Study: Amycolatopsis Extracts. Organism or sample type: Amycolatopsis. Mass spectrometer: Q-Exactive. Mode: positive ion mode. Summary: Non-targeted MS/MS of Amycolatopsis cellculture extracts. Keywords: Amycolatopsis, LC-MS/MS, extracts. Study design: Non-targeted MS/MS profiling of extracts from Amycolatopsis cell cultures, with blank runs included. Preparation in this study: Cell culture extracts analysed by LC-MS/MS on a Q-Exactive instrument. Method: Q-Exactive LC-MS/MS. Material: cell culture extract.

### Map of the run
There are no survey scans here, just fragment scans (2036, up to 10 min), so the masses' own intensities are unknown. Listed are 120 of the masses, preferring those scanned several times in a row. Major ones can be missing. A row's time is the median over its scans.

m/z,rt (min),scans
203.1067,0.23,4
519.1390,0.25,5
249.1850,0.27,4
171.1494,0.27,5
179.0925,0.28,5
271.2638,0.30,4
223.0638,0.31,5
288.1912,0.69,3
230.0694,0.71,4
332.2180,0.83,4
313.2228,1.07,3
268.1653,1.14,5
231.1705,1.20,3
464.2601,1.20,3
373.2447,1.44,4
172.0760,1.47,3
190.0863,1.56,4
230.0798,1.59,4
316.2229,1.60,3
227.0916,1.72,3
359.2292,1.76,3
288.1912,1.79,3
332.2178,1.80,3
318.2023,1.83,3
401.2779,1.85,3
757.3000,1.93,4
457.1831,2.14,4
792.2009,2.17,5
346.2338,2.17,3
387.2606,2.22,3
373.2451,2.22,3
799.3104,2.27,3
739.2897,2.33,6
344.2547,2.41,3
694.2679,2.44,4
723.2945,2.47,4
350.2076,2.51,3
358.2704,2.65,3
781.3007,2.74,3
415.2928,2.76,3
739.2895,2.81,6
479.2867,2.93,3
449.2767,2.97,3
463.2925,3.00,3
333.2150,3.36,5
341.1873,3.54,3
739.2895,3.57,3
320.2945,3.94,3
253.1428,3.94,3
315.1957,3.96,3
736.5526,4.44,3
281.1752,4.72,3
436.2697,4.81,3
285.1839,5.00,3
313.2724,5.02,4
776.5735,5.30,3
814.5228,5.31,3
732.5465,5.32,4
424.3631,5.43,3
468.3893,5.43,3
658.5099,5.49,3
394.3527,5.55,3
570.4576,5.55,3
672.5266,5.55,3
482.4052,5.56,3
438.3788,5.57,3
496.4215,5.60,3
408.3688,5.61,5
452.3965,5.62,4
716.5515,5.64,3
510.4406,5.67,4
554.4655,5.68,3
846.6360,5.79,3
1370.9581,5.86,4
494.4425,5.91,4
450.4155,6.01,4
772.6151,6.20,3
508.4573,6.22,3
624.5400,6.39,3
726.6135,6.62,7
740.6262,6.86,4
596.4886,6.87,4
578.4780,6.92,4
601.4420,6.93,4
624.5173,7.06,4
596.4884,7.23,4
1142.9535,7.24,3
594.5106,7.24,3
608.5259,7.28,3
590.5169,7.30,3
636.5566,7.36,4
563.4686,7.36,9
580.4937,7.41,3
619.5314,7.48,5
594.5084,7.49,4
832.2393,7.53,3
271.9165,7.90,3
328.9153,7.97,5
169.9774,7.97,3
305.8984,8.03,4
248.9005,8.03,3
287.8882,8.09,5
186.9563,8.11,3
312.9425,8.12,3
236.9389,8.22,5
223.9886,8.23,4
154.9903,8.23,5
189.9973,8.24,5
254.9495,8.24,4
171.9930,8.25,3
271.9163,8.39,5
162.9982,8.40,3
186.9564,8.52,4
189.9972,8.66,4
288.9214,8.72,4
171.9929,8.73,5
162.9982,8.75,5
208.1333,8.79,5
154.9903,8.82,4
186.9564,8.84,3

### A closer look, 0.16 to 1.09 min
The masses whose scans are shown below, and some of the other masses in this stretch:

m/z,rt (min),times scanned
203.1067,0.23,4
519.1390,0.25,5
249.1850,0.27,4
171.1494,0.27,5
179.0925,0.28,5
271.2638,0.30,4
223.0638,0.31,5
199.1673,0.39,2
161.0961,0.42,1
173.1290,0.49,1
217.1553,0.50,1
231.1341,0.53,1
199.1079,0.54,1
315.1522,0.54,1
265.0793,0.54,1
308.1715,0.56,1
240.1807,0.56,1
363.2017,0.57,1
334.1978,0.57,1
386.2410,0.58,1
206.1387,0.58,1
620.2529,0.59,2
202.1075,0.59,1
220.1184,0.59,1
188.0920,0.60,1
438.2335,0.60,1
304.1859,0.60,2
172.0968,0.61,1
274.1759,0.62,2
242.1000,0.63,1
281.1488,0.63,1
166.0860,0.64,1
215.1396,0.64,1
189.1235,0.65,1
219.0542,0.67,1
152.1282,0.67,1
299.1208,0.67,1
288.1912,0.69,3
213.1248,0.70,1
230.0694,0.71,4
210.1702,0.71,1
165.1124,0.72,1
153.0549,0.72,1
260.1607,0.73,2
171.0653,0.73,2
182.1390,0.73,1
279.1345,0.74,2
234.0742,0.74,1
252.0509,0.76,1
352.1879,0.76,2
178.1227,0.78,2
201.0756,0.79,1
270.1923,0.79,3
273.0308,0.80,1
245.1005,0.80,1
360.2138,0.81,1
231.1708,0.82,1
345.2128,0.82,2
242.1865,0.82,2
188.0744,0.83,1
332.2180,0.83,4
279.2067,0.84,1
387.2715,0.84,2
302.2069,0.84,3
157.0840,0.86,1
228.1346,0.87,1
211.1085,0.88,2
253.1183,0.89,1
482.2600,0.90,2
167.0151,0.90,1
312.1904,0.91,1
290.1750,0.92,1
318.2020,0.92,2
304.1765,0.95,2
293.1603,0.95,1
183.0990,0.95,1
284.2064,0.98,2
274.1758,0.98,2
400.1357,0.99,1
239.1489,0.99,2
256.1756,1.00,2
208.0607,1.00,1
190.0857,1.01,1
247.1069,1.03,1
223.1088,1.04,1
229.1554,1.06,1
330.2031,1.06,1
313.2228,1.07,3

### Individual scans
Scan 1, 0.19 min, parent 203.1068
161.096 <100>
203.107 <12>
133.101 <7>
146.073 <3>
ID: Composition C13H15O2+; not identified further. Estimated probability 1.00.
Peak formulas, by exact mass:
  m/z 203.107 C13H15O2+ (precursor)
  m/z 161.096 C11H13O+
  m/z 133.101 C10H13+

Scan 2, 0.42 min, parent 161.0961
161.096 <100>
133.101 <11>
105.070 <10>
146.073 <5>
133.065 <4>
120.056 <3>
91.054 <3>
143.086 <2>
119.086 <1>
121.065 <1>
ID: Composition C11H13O+; not identified further. Estimated probability 1.00.
Peak formulas, by exact mass:
  m/z 161.096 C11H13O+ (precursor)
  m/z 146.073 C10H10O+•
  m/z 143.086 C11H11+
  m/z 133.101 C10H13+
  m/z 133.065 C9H9O+
  m/z 121.065 C8H9O+
  m/z 119.086 C9H11+
  m/z 105.070 C8H9+
  m/z 91.054 C7H7+

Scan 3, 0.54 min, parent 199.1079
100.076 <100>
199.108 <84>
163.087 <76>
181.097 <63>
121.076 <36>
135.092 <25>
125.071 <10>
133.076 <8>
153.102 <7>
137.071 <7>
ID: Composition C9H15N2O3+; not identified further. Estimated probability 1.00.
Peak formulas, by exact mass:
  m/z 199.108 C9H15N2O3+ (precursor)
  m/z 181.097 C9H13N2O2+
  m/z 163.087 C9H11N2O+
  m/z 153.102 C8H13N2O+
  m/z 137.071 C7H9N2O+
  m/z 135.092 C8H11N2+
  m/z 133.076 C8H9N2+
  m/z 125.071 C6H9N2O+
  m/z 121.076 C7H9N2+
  m/z 100.076 C5H10NO+

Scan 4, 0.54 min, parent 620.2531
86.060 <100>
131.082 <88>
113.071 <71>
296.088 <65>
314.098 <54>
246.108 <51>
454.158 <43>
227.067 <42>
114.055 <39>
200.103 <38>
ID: Fragments with one fitting formula: 131.082 C5H11N2O2+, 114.055 C5H8NO2+, 113.071 C5H9N2O+, 86.060 C4H8NO+. Candidate ion formulas, none certain: C23H38N7O13+, score 0.10.

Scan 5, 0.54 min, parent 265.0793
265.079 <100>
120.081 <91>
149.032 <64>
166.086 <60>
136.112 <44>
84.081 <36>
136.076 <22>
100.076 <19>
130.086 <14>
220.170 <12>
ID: C10H14N2NaO5+; most likely C10H14N2O5 as [M+Na]+. No structure assigned. Estimated probability 0.97.
Peak formulas, by exact mass:
  m/z 265.079 C10H14N2NaO5+ (precursor)
  m/z 166.086 C9H12NO2+
  m/z 149.032 C5H6N2NaO2+
  m/z 136.076 C8H10NO+
  m/z 130.086 C6H12NO2+
  m/z 120.081 C8H10N+
  m/z 100.076 C5H10NO+
  m/z 84.081 C5H10N+
Possible structures for C10H14N2O5 [M+Na]+ (probability):
  0.19 Thymidine, Cc1cn(C2CC(O)C(CO)O2)c(=O)[nH]c1=O
  0.81 other

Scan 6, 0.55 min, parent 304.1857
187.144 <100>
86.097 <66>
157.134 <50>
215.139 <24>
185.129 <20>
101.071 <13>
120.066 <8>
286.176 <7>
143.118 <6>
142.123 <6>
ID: C13H26N3O5+; most likely C13H25N3O5 as [M+H]+. No structure assigned. Estimated probability 1.00.
Peak formulas, by exact mass:
  m/z 286.176 C13H24N3O4+
  m/z 215.139 C10H19N2O3+
  m/z 187.144 C9H19N2O2+
  m/z 185.129 C9H17N2O2+
  m/z 157.134 C8H17N2O+
  m/z 143.118 C7H15N2O+
  m/z 142.123 C8H16NO+
  m/z 120.066 C4H10NO3+
  m/z 101.071 C4H9N2O+
  m/z 86.097 C5H12N+
Possible structures for C13H25N3O5 [M+H]+ (probability):
  0.11 Leu-Ala-Thr, CC(C)CC(N)C(=O)NC(C)C(=O)NC(C(=O)O)C(C)O
  0.89 other

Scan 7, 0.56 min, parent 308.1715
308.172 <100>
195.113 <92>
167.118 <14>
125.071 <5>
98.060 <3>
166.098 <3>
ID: C14H22N5O3+; most likely C14H21N5O3 as [M+H]+. No structure assigned. Estimated probability 0.81.
Peak formulas, by exact mass:
  m/z 308.172 C14H22N5O3+ (precursor)
  m/z 195.113 C10H15N2O2+
  m/z 167.118 C9H15N2O+
  m/z 125.071 C6H9N2O+

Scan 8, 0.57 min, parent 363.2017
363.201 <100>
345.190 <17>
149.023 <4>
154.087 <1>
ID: Tentative composition C16H28N4NaO4+. A better scan would help confirm this. Estimated probability 0.69.
Peak formulas, by exact mass:
  m/z 363.201 C16H28N4NaO4+ (precursor)
  m/z 345.190 C16H26N4NaO3+
  m/z 149.023 C8H5O3+

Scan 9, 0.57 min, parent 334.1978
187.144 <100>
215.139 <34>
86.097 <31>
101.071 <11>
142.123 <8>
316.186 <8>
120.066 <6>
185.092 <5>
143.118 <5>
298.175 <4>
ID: C14H28N3O6+; most likely C14H27N3O6 as [M+H]+. No structure assigned. Estimated probability 0.98.
Peak formulas, by exact mass:
  m/z 316.186 C14H26N3O5+
  m/z 298.175 C14H24N3O4+
  m/z 215.139 C10H19N2O3+
  m/z 187.144 C9H19N2O2+
  m/z 185.092 C8H13N2O3+
  m/z 143.118 C7H15N2O+
  m/z 142.123 C8H16NO+
  m/z 120.066 C4H10NO3+
  m/z 101.071 C4H9N2O+
  m/z 86.097 C5H12N+
Possible structures for C14H27N3O6 [M+H]+ (probability):
  0.19 Thr-Leu-Thr, CC(C)CC(NC(=O)C(N)C(C)O)C(=O)NC(C(=O)O)C(C)O
  0.11 Thr-Ile-Thr, CCC(C)C(NC(=O)C(N)C(C)O)C(=O)NC(C(=O)O)C(C)O
  0.70 other

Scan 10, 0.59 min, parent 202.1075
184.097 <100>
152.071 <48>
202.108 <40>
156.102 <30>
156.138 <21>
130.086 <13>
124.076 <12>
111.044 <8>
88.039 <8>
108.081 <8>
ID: Composition C9H16NO4+; not identified further. Estimated probability 1.00.
Peak formulas, by exact mass:
  m/z 202.108 C9H16NO4+ (precursor)
  m/z 184.097 C9H14NO3+
  m/z 156.102 C8H14NO2+
  m/z 152.071 C8H10NO2+
  m/z 130.086 C6H12NO2+
  m/z 124.076 C7H10NO+
  m/z 111.044 C6H7O2+
  m/z 108.081 C7H10N+
  m/z 88.039 C3H6NO2+

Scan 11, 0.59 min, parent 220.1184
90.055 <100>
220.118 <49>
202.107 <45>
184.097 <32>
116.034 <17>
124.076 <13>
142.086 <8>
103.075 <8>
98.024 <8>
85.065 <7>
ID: pantothenic acid, C9H17NO5, [M+H]+, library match (level 2). SMILES CC(C)(CO)C(O)C(=O)NCCC(=O)O.
Peak formulas, by exact mass:
  m/z 220.118 C9H18NO5+ (precursor)
  m/z 202.107 C9H16NO4+
  m/z 184.097 C9H14NO3+
  m/z 142.086 C7H12NO2+
  m/z 124.076 C7H10NO+
  m/z 116.034 C4H6NO3+ from *C(=O)NCCC(=O)O
  m/z 103.075 C5H11O2+ from *C(O)C(C)(C)CO
  m/z 98.024 C4H4NO2+
  m/z 90.055 C3H8NO2+
  m/z 85.065 C5H9O+

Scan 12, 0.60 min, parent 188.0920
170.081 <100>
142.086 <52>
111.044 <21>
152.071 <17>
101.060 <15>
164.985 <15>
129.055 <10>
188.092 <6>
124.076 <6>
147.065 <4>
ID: Composition C8H14NO4+; not identified further. Estimated probability 1.00.
Peak formulas, by exact mass:
  m/z 188.092 C8H14NO4+ (precursor)
  m/z 170.081 C8H12NO3+
  m/z 152.071 C8H10NO2+
  m/z 147.065 C6H11O4+
  m/z 142.086 C7H12NO2+
  m/z 129.055 C6H9O3+
  m/z 124.076 C7H10NO+
  m/z 111.044 C6H7O2+
  m/z 101.060 C5H9O2+

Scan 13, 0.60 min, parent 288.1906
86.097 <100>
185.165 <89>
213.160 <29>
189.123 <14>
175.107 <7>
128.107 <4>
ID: C13H26N3O4+; most likely C13H25N3O4 as [M+H]+. No structure assigned. Estimated probability 1.00.
Peak formulas, by exact mass:
  m/z 213.160 C11H21N2O2+
  m/z 189.123 C8H17N2O3+
  m/z 185.165 C10H21N2O+
  m/z 86.097 C5H12N+

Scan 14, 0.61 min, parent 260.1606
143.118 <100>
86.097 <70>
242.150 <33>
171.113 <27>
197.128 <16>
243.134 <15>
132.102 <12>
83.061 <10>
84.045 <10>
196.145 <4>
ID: C11H22N3O4+; most likely C11H21N3O4 as [M+H]+. No structure assigned. Estimated probability 0.98. Class: Carboxylic acids and derivatives.
Peak formulas, by exact mass:
  m/z 243.134 C11H19N2O4+
  m/z 242.150 C11H20N3O3+
  m/z 197.128 C10H17N2O2+
  m/z 196.145 C10H18N3O+
  m/z 171.113 C8H15N2O2+
  m/z 143.118 C7H15N2O+
  m/z 132.102 C6H14NO2+
  m/z 86.097 C5H12N+
  m/z 84.045 C4H6NO+
  m/z 83.061 C4H7N2+
Possible structures for C11H21N3O4 [M+H]+ (probability):
  0.13 Gln-Ile, CCC(C)C(NC(=O)C(N)CCC(N)=O)C(=O)O
  0.04 Gln-Leu, CC(C)CC(NC(=O)C(N)CCC(N)=O)C(=O)O
  0.83 other

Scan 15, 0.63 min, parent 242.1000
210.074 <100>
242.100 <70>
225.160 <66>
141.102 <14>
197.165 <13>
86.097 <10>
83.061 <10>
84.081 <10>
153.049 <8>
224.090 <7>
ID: Appears at about the same time as scan 11, and the two masses fit one molecule, C9H17NO5, as [M+H]+ there and [M+Na]+ here. That would make the ion C9H17NNaO5+.
Peak formulas, by exact mass:
  m/z 242.100 C9H17NNaO5+ (precursor)
  m/z 224.090 C9H15NNaO4+
  m/z 210.074 C8H13NNaO4+
  m/z 86.097 C5H12N+
  m/z 84.081 C5H10N+

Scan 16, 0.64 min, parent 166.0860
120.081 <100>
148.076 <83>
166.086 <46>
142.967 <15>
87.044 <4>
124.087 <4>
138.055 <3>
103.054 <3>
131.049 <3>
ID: Composition C9H12NO2+; not identified further. Possibly formed in the source. Estimated probability 1.00.
Peak formulas, by exact mass:
  m/z 166.086 C9H12NO2+ (precursor)
  m/z 148.076 C9H10NO+
  m/z 120.081 C8H10N+
  m/z 87.044 C4H7O2+

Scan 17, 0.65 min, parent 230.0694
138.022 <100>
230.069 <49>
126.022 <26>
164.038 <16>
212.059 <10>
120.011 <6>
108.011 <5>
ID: [M+H]+, C6H15NO6S, O=S(=O)(O)CCNC(CO)(CO)CO, TES [level 2].
Peak formulas, by exact mass:
  m/z 230.069 C6H16NO6S+ (precursor)
  m/z 212.059 C6H14NO5S+
  m/z 164.038 C5H10NO3S+
  m/z 138.022 C3H8NO3S+
  m/z 126.022 C2H8NO3S+
  m/z 120.011 C3H6NO2S+
  m/z 108.011 C2H6NO2S+

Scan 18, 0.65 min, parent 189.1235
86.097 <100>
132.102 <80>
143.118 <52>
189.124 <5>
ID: C8H17N2O3+; most likely C8H16N2O3 as [M+H]+. No structure assigned. Estimated probability 0.98.
Peak formulas, by exact mass:
  m/z 189.124 C8H17N2O3+ (precursor)
  m/z 143.118 C7H15N2O+
  m/z 132.102 C6H14NO2+
  m/z 86.097 C5H12N+
Possible structures for C8H16N2O3 [M+H]+ (probability):
  0.16 Gly-Ile, CCC(C)C(NC(=O)CN)C(=O)O
  0.12 Gly-Leu, CC(C)CC(NC(=O)CN)C(=O)O
  0.72 other

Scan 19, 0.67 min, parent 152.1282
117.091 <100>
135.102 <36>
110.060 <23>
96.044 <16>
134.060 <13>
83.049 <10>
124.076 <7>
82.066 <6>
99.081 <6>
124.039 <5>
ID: C6H18NO3+; most likely C6H14O3 as [M+NH4]+. No structure assigned. Estimated probability 0.98.
Peak formulas, by exact mass:
  m/z 135.102 C6H15O3+
  m/z 117.091 C6H13O2+
  m/z 99.081 C6H11O+
  m/z 83.049 C5H7O+
Possible structures for C6H14O3 [M+NH4]+ (probability):
  0.25 Trimethylolpropane, CCC(CO)(CO)CO
  0.13 1,1'-oxydi-2-propanol, CC(O)COCC(C)O
  0.03 3-(3-hydroxypropoxy)propan-1-ol, OCCCOCCCO
  0.59 other

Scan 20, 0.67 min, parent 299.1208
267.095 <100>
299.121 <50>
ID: Precursor loses CH4O to 267.095. Candidate ion formulas, none certain: C17H19N2OS+, score 0.86; C11H20N2NaO6+, score 0.09. If right, neutral C17H18N2OS, [M+H]+.

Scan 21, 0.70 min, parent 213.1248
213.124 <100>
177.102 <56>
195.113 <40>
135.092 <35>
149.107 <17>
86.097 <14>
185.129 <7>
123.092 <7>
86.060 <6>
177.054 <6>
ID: C10H17N2O3+; most likely C10H16N2O3 as [M+H]+. No structure assigned. Estimated probability 0.95. Class: Diazines.
Peak formulas, by exact mass:
  m/z 213.124 C10H17N2O3+ (precursor)
  m/z 195.113 C10H15N2O2+
  m/z 185.129 C9H17N2O2+
  m/z 177.102 C10H13N2O+
  m/z 149.107 C9H13N2+
  m/z 135.092 C8H11N2+
  m/z 123.092 C7H11N2+
  m/z 86.097 C5H12N+
  m/z 86.060 C4H8NO+
Possible structures for C10H16N2O3 [M+H]+ (probability):
  0.08 Cc1cnc(C)c(CC(O)C(O)CO)n1 (in silico)
  0.07 4-(5,6-dimethylpyrazin-2-yl)butane-1,2,3-triol, Cc1ncc(CC(O)C(O)CO)nc1C
  0.04 Cc1cnc(CC(O)C(O)CO)c(C)n1 (in silico)
  0.81 other

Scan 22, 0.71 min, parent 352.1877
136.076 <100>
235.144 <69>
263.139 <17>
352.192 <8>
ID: C17H26N3O5+; most likely C17H25N3O5 as [M+H]+. No structure assigned. Estimated probability 0.98.
Peak formulas, by exact mass:
  m/z 263.139 C14H19N2O3+
  m/z 235.144 C13H19N2O2+
  m/z 136.076 C8H10NO+
Possible structures for C17H25N3O5 [M+H]+ (probability):
  0.07 Tyr-Val-Ala, CC(NC(=O)C(NC(=O)C(N)Cc1ccc(O)cc1)C(C)C)C(=O)O
  0.06 Tyr-Ala-Val, CC(NC(=O)C(N)Cc1ccc(O)cc1)C(=O)NC(C(=O)O)C(C)C
  0.87 other

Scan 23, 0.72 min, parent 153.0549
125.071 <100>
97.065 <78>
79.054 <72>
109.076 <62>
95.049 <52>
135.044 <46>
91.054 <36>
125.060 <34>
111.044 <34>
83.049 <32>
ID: C8H9O3+; most likely C8H8O3 as [M+H]+. No structure assigned. Estimated probability 0.90.
Peak formulas, by exact mass:
  m/z 135.044 C8H7O2+
  m/z 125.060 C7H9O2+
  m/z 111.044 C6H7O2+
  m/z 97.065 C6H9O+
  m/z 95.049 C6H7O+
  m/z 91.054 C7H7+
  m/z 83.049 C5H7O+
  m/z 79.054 C6H7+
Possible structures for C8H8O3 [M+H]+ (probability):
  0.10 Tetrahydrophthalic anhydride, O=C1OC(=O)C2CC=CCC12
  0.09 Ortho-Vanillin, COc1cccc(C=O)c1O
  0.04 2-oxo-3,3a,6,6a-tetrahydrocyclopenta[b]furan-5-carbaldehyde, O=CC1=CC2CC(=O)OC2C1
  0.77 other

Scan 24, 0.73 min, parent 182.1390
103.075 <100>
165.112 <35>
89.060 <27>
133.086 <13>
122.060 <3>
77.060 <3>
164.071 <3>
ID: Likely Triethylene glycol monomethyl ether, COCCOCCOCCO (C7H16O4, [M+NH4]+). Estimated probability 0.80.
Peak formulas, by exact mass:
  m/z 165.112 C7H17O4+
  m/z 133.086 C6H13O3+
  m/z 103.075 C5H11O2+ from *CCOCCOC
  m/z 89.060 C4H9O2+
Possible structures for C7H16O4 [M+NH4]+ (probability):
  0.80 Triethylene glycol monomethyl ether, COCCOCCOCCO
  0.20 other

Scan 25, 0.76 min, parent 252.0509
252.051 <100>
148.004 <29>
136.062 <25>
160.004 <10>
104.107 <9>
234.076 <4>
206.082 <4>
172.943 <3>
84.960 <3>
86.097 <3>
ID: Comes out with scan 17, and together they fit one molecule, C6H15NO6S, as [M+H]+ there and [M+Na]+ here. Likely TES, O=S(=O)(O)CCNC(CO)(CO)CO (C6H15NO6S, [M+Na]+). Estimated probability 0.81.
Peak formulas, by exact mass:
  m/z 252.051 C6H15NNaO6S+ (precursor)
  m/z 160.004 C3H7NNaO3S+
  m/z 148.004 C2H7NNaO3S+
  m/z 104.107 C5H14NO+
  m/z 86.097 C5H12N+
Possible structures for C6H15NO6S [M+Na]+ (probability):
  0.81 TES, O=S(=O)(O)CCNC(CO)(CO)CO
  0.19 other

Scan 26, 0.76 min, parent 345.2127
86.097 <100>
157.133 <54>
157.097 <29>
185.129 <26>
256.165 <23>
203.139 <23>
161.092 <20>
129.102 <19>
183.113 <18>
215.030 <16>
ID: C15H29N4O5+; most likely C15H28N4O5 as [M+H]+. No structure assigned. Estimated probability 0.93.
Peak formulas, by exact mass:
  m/z 256.165 C12H22N3O3+
  m/z 203.139 C9H19N2O3+
  m/z 185.129 C9H17N2O2+
  m/z 183.113 C9H15N2O2+
  m/z 161.092 C6H13N2O3+
  m/z 157.133 C8H17N2O+
  m/z 157.097 C7H13N2O2+
  m/z 129.102 C6H13N2O+
  m/z 86.097 C5H12N+
Possible structures for C15H28N4O5 [M+H]+ (probability):
  0.09 CC(C)CC(N)C(=O)NC(C)C(=O)NC(C)C(=O)NC(C)C(=O)O
  0.06 CCC(C)C(NC(=O)C(C)N)C(=O)NC(C)C(=O)NC(C)C(=O)O (in silico)
  0.06 CC(C)CC(NC(=O)C(C)N)C(=O)NC(C)C(=O)NC(C)C(=O)O (in silico)
  0.79 other

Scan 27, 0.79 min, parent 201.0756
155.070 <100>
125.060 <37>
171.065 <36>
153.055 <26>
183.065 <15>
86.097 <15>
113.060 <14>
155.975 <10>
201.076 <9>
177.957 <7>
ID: Level 4: C9H12O5 | [M+H]+.
Peak formulas, by exact mass:
  m/z 201.076 C9H13O5+ (precursor)
  m/z 183.065 C9H11O4+
  m/z 171.065 C8H11O4+
  m/z 155.070 C8H11O3+
  m/z 153.055 C8H9O3+
  m/z 125.060 C7H9O2+
  m/z 113.060 C6H9O2+

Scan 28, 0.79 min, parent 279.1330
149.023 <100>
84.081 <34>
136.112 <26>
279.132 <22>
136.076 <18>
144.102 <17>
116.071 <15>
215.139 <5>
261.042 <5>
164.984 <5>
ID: C14H19N2O4+; most likely C14H18N2O4 as [M+H]+. No structure assigned. A better scan would help confirm this. Estimated probability 0.74.
Peak formulas, by exact mass:
  m/z 279.132 C14H19N2O4+ (precursor)
  m/z 149.023 C8H5O3+
  m/z 144.102 C7H14NO2+
  m/z 136.112 C9H14N+
  m/z 136.076 C8H10NO+
  m/z 116.071 C5H10NO2+
  m/z 84.081 C5H10N+
Possible structures for C14H18N2O4 [M+H]+ (probability):
  0.19 tyrosyl-proline, NC(Cc1ccc(O)cc1)C(=O)N1CCCC1C(=O)O
  0.81 other

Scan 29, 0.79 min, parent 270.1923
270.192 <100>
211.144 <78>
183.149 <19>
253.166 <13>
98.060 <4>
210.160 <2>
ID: Composition C12H24N5O2+; not identified further. Estimated probability 1.00.
Peak formulas, by exact mass:
  m/z 270.192 C12H24N5O2+ (precursor)
  m/z 253.166 C12H21N4O2+
  m/z 211.144 C11H19N2O2+
  m/z 183.149 C10H19N2O+
  m/z 98.060 C5H8NO+

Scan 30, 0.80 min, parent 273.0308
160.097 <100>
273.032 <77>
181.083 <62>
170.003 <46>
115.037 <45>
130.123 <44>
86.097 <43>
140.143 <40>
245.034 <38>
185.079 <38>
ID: Unassigned.

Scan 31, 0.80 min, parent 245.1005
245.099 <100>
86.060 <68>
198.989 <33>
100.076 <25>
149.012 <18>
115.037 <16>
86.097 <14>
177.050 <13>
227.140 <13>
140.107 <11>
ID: Fragments with one fitting formula: 140.107 C8H14NO+, 100.076 C5H10NO+, 86.097 C5H12N+, 86.060 C4H8NO+. Often a marker: 86.097 (leucine or isoleucine immonium); isomers are possible.

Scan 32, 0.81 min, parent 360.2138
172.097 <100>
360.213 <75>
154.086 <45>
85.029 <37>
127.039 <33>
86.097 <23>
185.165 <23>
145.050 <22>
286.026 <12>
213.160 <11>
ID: Tentative composition C16H30N3O6+. A better scan would help confirm this. Estimated probability 0.78.
Peak formulas, by exact mass:
  m/z 360.213 C16H30N3O6+ (precursor)
  m/z 213.160 C11H21N2O2+
  m/z 185.165 C10H21N2O+
  m/z 172.097 C8H14NO3+
  m/z 154.086 C8H12NO2+
  m/z 145.050 C6H9O4+
  m/z 127.039 C6H7O3+
  m/z 86.097 C5H12N+
  m/z 85.029 C4H5O2+

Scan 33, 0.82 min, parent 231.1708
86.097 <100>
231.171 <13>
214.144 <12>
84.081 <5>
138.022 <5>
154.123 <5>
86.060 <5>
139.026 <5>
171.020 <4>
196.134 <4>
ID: Composition C11H23N2O3+; not identified further. Estimated probability 1.00.
Peak formulas, by exact mass:
  m/z 231.171 C11H23N2O3+ (precursor)
  m/z 214.144 C11H20NO3+
  m/z 154.123 C9H16NO+
  m/z 86.097 C5H12N+
  m/z 86.060 C4H8NO+
  m/z 84.081 C5H10N+

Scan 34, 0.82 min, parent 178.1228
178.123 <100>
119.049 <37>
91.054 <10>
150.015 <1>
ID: Composition C11H16NO+; not identified further. Estimated probability 1.00.
Peak formulas, by exact mass:
  m/z 178.123 C11H16NO+ (precursor)
  m/z 119.049 C8H7O+
  m/z 91.054 C7H7+
Possible structures for C11H16NO [M]+ (probability):
  0.15 trimethyl(phenacyl)azanium, C[N+](C)(C)CC(=O)c1ccccc1
  0.85 other

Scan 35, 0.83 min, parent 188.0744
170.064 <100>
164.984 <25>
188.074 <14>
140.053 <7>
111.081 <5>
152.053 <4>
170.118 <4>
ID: C8H14NO2S+; most likely C8H13NO2S as [M+H]+. No structure assigned. Estimated probability 0.95. Class: Azoles.
Peak formulas, by exact mass:
  m/z 188.074 C8H14NO2S+ (precursor)
  m/z 170.064 C8H12NOS+
  m/z 152.053 C8H10NS+
  m/z 140.053 C7H10NS+
  m/z 111.081 C7H11O+

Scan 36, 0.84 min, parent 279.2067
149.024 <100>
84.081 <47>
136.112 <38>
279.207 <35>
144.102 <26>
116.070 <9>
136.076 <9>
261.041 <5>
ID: Fragments with one fitting formula: 144.102 C7H14NO2+, 136.112 C9H14N+, 136.076 C8H10NO+, 116.070 C5H10NO2+, 84.081 C5H10N+. Often a marker: 84.081 (lysine or pipecolate immonium); isomers are possible.

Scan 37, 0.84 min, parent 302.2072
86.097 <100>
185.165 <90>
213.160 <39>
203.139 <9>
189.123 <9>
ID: C14H28N3O4+; most likely C14H27N3O4 as [M+H]+. No structure assigned. Estimated probability 0.92.
Peak formulas, by exact mass:
  m/z 213.160 C11H21N2O2+
  m/z 203.139 C9H19N2O3+
  m/z 189.123 C8H17N2O3+
  m/z 185.165 C10H21N2O+
  m/z 86.097 C5H12N+
Possible structures for C14H27N3O4 [M+H]+ (probability):
  0.28 Leu-Val-Ala, CC(C)CC(N)C(=O)NC(C(=O)NC(C)C(=O)O)C(C)C
  0.13 Ile-Val-Ala, CCC(C)C(N)C(=O)NC(C(=O)NC(C)C(=O)O)C(C)C
  0.07 Val-Ile-Ala, CCC(C)C(NC(=O)C(N)C(C)C)C(=O)NC(C)C(=O)O
  0.52 other

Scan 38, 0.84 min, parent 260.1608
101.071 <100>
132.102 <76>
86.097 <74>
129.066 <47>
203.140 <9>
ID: C11H22N3O4+; most likely C11H21N3O4 as [M+H]+. No structure assigned. Estimated probability 0.98.
Peak formulas, by exact mass:
  m/z 203.140 C9H19N2O3+
  m/z 132.102 C6H14NO2+
  m/z 129.066 C5H9N2O2+
  m/z 101.071 C4H9N2O+
  m/z 86.097 C5H12N+

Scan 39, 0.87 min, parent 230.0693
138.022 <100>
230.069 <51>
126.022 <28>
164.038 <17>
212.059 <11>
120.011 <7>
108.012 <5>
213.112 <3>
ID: Level 2: TES | C6H15NO6S | [M+H]+ | C(CO)(CO)(CO)NCCS(=O)(=O)O.
Peak formulas, by exact mass:
  m/z 230.069 C6H16NO6S+ (precursor)
  m/z 212.059 C6H14NO5S+
  m/z 164.038 C5H10NO3S+
  m/z 138.022 C3H8NO3S+
  m/z 126.022 C2H8NO3S+
  m/z 120.011 C3H6NO2S+
  m/z 108.012 C2H6NO2S+

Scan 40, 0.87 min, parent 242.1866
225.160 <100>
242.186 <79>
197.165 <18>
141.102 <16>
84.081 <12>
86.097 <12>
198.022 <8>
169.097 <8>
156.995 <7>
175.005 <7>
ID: C12H24N3O2+; most likely C12H23N3O2 as [M+H]+. No structure assigned. Estimated probability 0.72.
Peak formulas, by exact mass:
  m/z 242.186 C12H24N3O2+ (precursor)
  m/z 225.160 C12H21N2O2+
  m/z 197.165 C11H21N2O+
  m/z 169.097 C8H13N2O2+
  m/z 141.102 C7H13N2O+
  m/z 86.097 C5H12N+
  m/z 84.081 C5H10N+
Possible structures for C12H23N3O2 [M+H]+ (probability):
  0.40 3-(4-aminobutyl)-6-(2-methylpropyl)piperazine-2,5-dione, CC(C)CC1NC(=O)C(CCCCN)NC1=O
  0.10 3-(4-aminobutyl)-6-[(2S)-butan-2-yl]piperazine-2,5-dione, CCC(C)C1NC(=O)C(CCCCN)NC1=O (in silico)
  0.50 other

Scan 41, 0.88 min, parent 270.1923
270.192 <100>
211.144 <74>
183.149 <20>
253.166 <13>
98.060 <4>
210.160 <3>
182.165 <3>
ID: Composition C12H24N5O2+; not identified further. Estimated probability 1.00.
Peak formulas, by exact mass:
  m/z 270.192 C12H24N5O2+ (precursor)
  m/z 253.166 C12H21N4O2+
  m/z 211.144 C11H19N2O2+
  m/z 183.149 C10H19N2O+
  m/z 98.060 C5H8NO+

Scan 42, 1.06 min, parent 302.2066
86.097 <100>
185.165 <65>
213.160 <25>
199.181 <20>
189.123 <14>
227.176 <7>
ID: C14H28N3O4+; most likely C14H27N3O4 as [M+H]+. No structure assigned. Estimated probability 1.00. Class: Polypeptides.
Peak formulas, by exact mass:
  m/z 227.176 C12H23N2O2+
  m/z 213.160 C11H21N2O2+
  m/z 199.181 C11H23N2O+
  m/z 189.123 C8H17N2O3+
  m/z 185.165 C10H21N2O+
  m/z 86.097 C5H12N+

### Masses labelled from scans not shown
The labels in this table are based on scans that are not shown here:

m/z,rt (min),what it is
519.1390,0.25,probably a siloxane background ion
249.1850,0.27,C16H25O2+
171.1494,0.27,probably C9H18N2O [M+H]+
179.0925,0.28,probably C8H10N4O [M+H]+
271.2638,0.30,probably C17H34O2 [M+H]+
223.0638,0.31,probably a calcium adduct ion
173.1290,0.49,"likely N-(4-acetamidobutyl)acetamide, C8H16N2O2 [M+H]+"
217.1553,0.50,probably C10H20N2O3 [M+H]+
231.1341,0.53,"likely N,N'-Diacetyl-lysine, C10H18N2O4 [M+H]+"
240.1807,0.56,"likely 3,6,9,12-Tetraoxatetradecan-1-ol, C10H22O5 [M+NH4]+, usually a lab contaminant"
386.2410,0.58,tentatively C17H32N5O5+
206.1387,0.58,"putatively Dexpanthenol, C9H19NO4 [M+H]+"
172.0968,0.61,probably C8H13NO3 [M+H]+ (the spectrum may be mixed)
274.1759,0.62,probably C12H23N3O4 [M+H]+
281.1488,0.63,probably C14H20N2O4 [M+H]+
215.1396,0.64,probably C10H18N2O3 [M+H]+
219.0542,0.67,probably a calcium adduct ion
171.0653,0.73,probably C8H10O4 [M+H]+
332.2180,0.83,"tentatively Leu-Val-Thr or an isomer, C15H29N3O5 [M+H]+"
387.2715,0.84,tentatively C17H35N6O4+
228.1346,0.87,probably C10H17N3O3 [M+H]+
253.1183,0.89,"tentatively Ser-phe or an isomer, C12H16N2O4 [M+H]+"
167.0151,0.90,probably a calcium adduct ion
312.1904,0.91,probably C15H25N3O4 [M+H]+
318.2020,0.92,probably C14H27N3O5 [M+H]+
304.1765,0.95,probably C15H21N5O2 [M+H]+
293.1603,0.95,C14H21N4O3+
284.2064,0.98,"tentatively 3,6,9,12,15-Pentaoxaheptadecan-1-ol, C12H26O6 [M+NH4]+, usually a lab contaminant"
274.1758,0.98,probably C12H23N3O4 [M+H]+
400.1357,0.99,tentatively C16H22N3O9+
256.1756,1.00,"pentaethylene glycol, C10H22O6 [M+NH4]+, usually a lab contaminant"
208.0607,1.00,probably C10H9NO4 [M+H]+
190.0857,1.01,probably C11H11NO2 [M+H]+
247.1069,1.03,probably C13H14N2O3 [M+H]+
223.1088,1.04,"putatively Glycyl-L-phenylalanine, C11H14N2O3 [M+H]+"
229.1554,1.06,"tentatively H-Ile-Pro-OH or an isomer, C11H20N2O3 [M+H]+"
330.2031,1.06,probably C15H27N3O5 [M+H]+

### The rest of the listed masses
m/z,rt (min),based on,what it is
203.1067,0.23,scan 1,C13H15O2+
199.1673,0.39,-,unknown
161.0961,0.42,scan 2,C11H13O+
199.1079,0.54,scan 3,C9H15N2O3+
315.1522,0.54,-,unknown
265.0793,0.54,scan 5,probably C10H14N2O5 [M+Na]+
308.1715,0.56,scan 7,probably C14H21N5O3 [M+H]+
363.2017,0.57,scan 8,tentatively C16H28N4NaO4+
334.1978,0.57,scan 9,probably C14H27N3O6 [M+H]+
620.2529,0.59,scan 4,unknown
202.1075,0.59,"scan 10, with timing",probably [M+H-H2O]+ of the molecule that gives 220.1184 (putatively pantothenic acid)
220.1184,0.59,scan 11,"putatively pantothenic acid, C9H17NO5 [M+H]+"
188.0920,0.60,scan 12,C8H14NO4+
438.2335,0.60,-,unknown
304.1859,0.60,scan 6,probably C13H25N3O5 [M+H]+
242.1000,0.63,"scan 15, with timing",probably [M+Na]+ of the molecule that gives 220.1184 (putatively pantothenic acid)
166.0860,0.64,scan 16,C9H12NO2+
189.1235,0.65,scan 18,probably C8H16N2O3 [M+H]+
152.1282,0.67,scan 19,probably C6H14O3 [M+NH4]+
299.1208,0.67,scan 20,unknown
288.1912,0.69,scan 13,probably C13H25N3O4 [M+H]+
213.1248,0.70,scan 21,probably C10H16N2O3 [M+H]+
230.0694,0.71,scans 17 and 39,"putatively TES, C6H15NO6S [M+H]+, usually a lab contaminant"
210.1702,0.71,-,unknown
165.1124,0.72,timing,"probably [M+H]+ of the molecule that gives 182.1390 (likely Triethylene glycol monomethyl ether), usually a lab contaminant"
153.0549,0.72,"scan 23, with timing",probably [M+H-H2O]+ of the molecule that gives 171.0653 (C8H10O4)
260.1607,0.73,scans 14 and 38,probably C11H21N3O4 [M+H]+
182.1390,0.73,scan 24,"likely Triethylene glycol monomethyl ether, C7H16O4 [M+NH4]+, usually a lab contaminant"
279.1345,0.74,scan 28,probably C14H18N2O4 [M+H]+
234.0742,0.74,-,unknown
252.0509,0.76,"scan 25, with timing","probably [M+Na]+ of the molecule that gives 230.0694 (putatively TES), usually a lab contaminant"
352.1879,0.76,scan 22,probably C17H25N3O5 [M+H]+
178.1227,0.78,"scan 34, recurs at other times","C11H16NO+ (perhaps background, or a peak's tail)"
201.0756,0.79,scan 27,probably C9H12O5 [M+H]+
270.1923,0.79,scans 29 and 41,C12H24N5O2+
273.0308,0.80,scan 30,unknown
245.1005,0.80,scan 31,unknown
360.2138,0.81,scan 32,tentatively C16H30N3O6+
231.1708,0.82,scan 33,C11H23N2O3+
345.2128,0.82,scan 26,probably C15H28N4O5 [M+H]+
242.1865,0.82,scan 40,probably C12H23N3O2 [M+H]+
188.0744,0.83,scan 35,probably C8H13NO2S [M+H]+
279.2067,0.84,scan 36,unknown
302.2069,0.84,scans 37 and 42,probably C14H27N3O4 [M+H]+
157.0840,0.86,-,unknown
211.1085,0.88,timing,probably [M+H-NH3]+ of the molecule that gives 228.1346 (C10H17N3O3)
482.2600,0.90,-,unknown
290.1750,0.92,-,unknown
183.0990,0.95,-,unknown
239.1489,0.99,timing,"probably [M+H]+ of the molecule that gives 256.1756 (pentaethylene glycol), usually a lab contaminant"
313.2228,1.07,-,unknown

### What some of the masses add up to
- At 0.59 min, 3 masses probably come from one molecule, putatively pantothenic acid (C9H17NO5): 220.1184 [M+H]+, 242.1000 [M+Na]+ and 202.1075 [M+H-H2O]+.
- At 0.71 min, 2 masses probably come from one molecule, putatively TES (C6H15NO6S), usually a lab contaminant: 230.0694 [M+H]+ and 252.0509 [M+Na]+.
- At 0.73 min, 2 masses probably come from one molecule, C8H10O4: 171.0653 [M+H]+ and 153.0549 [M+H-H2O]+.
- At 0.73 min, 2 masses probably come from one molecule, likely Triethylene glycol monomethyl ether (C7H16O4), usually a lab contaminant: 182.1390 [M+NH4]+ and 165.1124 [M+H]+.
- At 0.87 min, 2 masses probably come from one molecule, C10H17N3O3: 228.1346 [M+H]+ and 211.1085 [M+H-NH3]+.
- At 1.00 min, 2 masses probably come from one molecule, pentaethylene glycol (C10H22O6), usually a lab contaminant: 256.1756 [M+NH4]+ and 239.1489 [M+H]+.